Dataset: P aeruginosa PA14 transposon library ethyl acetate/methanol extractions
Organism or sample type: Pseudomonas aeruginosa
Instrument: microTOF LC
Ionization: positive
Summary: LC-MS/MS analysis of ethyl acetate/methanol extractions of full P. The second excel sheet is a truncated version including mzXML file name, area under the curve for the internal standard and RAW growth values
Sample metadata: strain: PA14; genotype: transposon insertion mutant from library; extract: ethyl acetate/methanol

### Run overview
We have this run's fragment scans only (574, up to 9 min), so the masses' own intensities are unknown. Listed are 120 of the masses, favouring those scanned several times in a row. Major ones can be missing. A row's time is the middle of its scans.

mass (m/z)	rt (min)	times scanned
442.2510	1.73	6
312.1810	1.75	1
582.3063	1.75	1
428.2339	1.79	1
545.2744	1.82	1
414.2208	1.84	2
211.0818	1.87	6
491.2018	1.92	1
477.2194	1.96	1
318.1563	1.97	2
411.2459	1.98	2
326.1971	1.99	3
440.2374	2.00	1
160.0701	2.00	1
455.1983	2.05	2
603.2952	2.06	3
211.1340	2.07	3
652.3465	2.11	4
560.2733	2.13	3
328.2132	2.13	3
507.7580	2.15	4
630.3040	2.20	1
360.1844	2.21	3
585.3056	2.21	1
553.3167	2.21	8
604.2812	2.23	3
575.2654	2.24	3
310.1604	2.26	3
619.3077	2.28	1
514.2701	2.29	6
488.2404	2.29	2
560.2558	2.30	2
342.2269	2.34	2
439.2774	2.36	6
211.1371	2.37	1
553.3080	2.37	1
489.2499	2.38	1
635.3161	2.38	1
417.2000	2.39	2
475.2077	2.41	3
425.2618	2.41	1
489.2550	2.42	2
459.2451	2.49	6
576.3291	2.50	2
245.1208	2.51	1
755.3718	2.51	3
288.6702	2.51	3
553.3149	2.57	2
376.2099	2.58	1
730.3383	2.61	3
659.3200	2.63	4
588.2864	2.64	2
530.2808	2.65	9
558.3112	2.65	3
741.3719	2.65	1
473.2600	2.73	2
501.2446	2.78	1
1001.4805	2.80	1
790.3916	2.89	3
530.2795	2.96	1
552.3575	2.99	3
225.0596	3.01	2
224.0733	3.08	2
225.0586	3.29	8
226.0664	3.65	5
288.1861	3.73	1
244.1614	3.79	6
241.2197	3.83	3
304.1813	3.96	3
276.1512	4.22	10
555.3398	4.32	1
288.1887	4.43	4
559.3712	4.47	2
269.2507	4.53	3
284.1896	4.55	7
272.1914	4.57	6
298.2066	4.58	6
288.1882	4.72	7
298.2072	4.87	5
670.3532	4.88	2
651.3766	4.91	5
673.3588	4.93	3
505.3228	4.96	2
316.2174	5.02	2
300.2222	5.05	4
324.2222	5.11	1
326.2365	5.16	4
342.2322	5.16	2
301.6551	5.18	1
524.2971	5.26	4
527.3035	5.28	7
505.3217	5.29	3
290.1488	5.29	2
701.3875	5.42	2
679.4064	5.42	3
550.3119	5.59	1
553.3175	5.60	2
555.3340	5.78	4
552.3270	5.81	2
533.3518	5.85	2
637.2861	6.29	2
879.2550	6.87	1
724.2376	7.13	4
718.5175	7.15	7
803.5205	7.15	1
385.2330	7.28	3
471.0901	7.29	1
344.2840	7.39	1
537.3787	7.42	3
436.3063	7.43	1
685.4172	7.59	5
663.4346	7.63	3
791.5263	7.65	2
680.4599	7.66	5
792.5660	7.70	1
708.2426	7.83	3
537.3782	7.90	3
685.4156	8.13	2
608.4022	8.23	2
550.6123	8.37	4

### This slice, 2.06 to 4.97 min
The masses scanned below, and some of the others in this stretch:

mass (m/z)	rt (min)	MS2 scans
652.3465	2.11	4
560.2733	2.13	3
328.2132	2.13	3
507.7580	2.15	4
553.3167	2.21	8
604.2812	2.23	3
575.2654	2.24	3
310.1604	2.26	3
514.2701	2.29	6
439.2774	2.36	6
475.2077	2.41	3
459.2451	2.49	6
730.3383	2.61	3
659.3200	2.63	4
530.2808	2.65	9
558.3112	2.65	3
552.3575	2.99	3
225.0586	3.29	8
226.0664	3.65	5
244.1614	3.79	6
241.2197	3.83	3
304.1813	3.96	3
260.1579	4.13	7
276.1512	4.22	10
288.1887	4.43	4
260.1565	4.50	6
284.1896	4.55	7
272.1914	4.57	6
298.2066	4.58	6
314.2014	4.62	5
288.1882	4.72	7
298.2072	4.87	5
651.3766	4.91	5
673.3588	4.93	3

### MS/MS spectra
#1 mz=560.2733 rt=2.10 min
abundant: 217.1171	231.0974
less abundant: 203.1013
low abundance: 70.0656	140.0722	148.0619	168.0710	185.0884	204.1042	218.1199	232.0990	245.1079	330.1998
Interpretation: [M+H]+ of C27H37N5O8; a weak lead is CC(N)C(=O)N1CCCC1C(=O)NC(Cc1ccccc1)C(=O)N1CCCC1C(=O)NC(CCC(=O)O)C(=O)O or something close to it. A better scan would help confirm this. Confidence 0.67.
Peak formulas, by exact mass:
70.0656 = C4H8N+
140.0722 = C7H10NO2+
217.1171 = C9H17N2O4+
231.0974 = C9H15N2O5+

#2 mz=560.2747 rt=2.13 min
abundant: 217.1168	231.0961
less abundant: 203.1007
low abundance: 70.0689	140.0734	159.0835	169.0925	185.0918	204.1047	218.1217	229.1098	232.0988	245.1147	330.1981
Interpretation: [M+H]+ of C27H37N5O8; a weak lead is CC(N)C(=O)N1CCCC1C(=O)NC(Cc1ccccc1)C(=O)N1CCCC1C(=O)NC(CCC(=O)O)C(=O)O or something close to it. A better scan would help confirm this. Confidence 0.66.
Peak formulas, by exact mass:
185.0918 = C8H13N2O3+

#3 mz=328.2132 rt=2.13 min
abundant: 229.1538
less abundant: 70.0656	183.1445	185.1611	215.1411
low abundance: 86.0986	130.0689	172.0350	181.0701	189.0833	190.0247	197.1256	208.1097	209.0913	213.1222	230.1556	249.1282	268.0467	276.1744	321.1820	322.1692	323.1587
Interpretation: Best ion formula, uncertain: C17H30NO5+. This spectrum alone may not be enough to confirm it. Much of the strong signal is not assigned to this ion.

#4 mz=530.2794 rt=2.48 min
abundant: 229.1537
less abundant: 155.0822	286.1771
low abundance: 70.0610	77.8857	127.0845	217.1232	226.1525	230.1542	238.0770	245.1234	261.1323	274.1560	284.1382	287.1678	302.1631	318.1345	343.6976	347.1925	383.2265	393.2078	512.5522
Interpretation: Best ion formula, uncertain: C27H41NNaO8+. This spectrum alone may not be enough to confirm it. Confidence 0.66.
Ranked candidates for C27H41NO8 [M+Na]+:
CC(=O)OC(C)C=CC(=O)NC1CC(C)C(CC=C(C)C=CC2OC(C)(O)CC3(CO3)C2O)OC1C 0.17
something else 0.83
Peak formulas, by exact mass:
217.1232 = C14H17O2+
229.1537 = C14H22NaO+

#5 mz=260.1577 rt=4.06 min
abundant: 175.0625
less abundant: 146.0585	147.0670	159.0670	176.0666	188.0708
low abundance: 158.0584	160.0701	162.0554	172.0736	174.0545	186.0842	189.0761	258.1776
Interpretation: Probably not a sample metabolite as such: calcium adduct ion, CaC14H24N2+. Confidence 0.55.

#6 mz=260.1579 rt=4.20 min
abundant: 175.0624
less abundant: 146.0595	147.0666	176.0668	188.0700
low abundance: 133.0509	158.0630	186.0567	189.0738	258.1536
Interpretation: Probably not a sample metabolite as such: calcium adduct ion, CaC14H24N2+. Confidence 0.55.

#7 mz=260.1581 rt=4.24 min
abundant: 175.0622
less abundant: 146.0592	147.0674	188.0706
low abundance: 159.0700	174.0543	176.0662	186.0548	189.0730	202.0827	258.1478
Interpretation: Probably not a sample metabolite as such: calcium adduct ion, CaC14H24N2+. Confidence 0.55.

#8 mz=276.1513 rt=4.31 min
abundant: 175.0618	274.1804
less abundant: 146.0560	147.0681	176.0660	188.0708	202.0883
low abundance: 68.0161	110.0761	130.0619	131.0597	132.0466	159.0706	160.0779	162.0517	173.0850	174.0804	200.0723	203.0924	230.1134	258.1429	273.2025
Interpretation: Probably not a sample metabolite as such: calcium adduct ion, CaC14H24N2O+. Confidence 0.56.

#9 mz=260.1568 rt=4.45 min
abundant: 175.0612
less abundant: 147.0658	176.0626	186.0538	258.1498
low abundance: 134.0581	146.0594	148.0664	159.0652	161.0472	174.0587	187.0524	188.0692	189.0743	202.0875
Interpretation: Probably not a sample metabolite as such: calcium adduct ion, CaC14H24N2+. Confidence 0.55.

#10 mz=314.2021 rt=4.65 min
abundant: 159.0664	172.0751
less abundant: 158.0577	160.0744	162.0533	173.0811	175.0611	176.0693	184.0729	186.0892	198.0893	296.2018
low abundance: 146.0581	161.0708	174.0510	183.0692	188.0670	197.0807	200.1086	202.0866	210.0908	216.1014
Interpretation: Probably not a sample metabolite as such: calcium adduct ion, CaC18H30N2+. Confidence 0.51.

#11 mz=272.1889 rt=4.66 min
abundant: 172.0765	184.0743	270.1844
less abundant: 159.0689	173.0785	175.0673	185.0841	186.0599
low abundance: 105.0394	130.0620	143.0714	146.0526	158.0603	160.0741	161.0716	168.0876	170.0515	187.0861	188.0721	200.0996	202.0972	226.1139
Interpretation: Probably not a sample metabolite as such: magnesium adduct ion, MgC13H27N3Na+. Confidence 0.73.

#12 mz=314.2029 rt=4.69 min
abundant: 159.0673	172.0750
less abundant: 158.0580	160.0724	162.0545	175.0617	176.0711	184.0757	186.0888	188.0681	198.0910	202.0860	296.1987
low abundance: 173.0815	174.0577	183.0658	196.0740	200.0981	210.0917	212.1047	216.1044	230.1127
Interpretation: Probably not a sample metabolite as such: calcium adduct ion, CaC18H30N2+. Confidence 0.51.

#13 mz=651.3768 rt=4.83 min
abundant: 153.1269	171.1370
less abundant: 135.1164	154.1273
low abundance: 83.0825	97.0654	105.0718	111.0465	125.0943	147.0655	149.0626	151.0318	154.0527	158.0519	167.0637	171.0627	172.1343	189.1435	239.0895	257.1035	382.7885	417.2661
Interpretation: Best ion formula, uncertain: C35H55O11+. Confidence 0.55.
Peak formulas, by exact mass:
97.0654 = C6H9O+
125.0943 = C8H13O+
135.1164 = C10H15+
147.0655 = C6H11O4+
153.1269 = C10H17O+
171.1370 = C10H19O2+
239.0895 = C12H15O5+
257.1035 = C12H17O6+
417.2661 = C25H37O5+

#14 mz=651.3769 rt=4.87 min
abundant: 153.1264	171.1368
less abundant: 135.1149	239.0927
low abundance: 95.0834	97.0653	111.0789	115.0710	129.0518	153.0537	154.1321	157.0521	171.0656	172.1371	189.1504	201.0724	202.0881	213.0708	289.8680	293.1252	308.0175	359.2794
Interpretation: Best ion formula, uncertain: C35H55O11+. A better scan would help confirm this. Confidence 0.77.
Peak formulas, by exact mass:
97.0653 = C6H9O+
111.0789 = C7H11O+
135.1149 = C10H15+
153.0537 = C8H9O3+
153.1264 = C10H17O+
171.0656 = C8H11O4+
171.1368 = C10H19O2+
189.1504 = C10H21O3+
239.0927 = C12H15O5+
293.1252 = C12H21O8+
359.2794 = C20H39O5+

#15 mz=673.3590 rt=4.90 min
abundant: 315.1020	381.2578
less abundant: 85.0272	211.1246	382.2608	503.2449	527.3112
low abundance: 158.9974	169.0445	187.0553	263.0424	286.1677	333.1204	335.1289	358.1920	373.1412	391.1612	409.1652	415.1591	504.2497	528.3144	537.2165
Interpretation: Best ion formula, uncertain: C35H54NaO11+. This ion alone may not settle the call. Confidence 0.55.
Peak formulas, by exact mass:
263.0424 = C9H11O9+
333.1204 = C14H21O9+
381.2578 = C20H38NaO5+

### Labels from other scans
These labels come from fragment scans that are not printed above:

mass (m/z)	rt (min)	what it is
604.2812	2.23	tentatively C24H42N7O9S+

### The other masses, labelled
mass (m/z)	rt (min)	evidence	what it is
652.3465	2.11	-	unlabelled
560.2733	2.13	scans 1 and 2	tentatively CC(N)C(=O)N1CCCC1C(=O)NC(Cc1ccccc1)C(=O)N1CCCC1C(=O)NC(CCC(=O)O)C(=O)O or an isomer, C27H37N5O8 [M+H]+
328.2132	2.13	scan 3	tentatively C17H30NO5+ (the spectrum may be mixed)
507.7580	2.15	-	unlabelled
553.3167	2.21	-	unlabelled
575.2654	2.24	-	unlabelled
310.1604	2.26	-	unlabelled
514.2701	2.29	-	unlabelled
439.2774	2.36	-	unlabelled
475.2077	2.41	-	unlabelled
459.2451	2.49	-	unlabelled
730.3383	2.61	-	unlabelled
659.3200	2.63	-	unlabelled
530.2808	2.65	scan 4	tentatively C27H41NNaO8+
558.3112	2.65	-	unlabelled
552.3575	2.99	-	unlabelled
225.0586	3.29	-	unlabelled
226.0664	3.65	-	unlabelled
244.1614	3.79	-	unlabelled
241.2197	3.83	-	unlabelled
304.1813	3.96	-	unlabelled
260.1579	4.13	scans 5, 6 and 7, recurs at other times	probably a calcium adduct ion (perhaps background, or a peak's tail)
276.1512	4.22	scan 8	probably a calcium adduct ion
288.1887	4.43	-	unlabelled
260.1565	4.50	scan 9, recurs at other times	probably a calcium adduct ion (perhaps background, or a peak's tail)
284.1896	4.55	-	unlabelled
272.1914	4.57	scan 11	probably a magnesium adduct ion
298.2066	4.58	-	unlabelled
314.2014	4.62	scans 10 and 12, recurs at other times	probably a calcium adduct ion (perhaps background, or a peak's tail)
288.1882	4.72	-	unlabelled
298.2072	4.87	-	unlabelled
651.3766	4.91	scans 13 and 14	tentatively C35H55O11+
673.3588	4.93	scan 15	tentatively C35H54NaO11+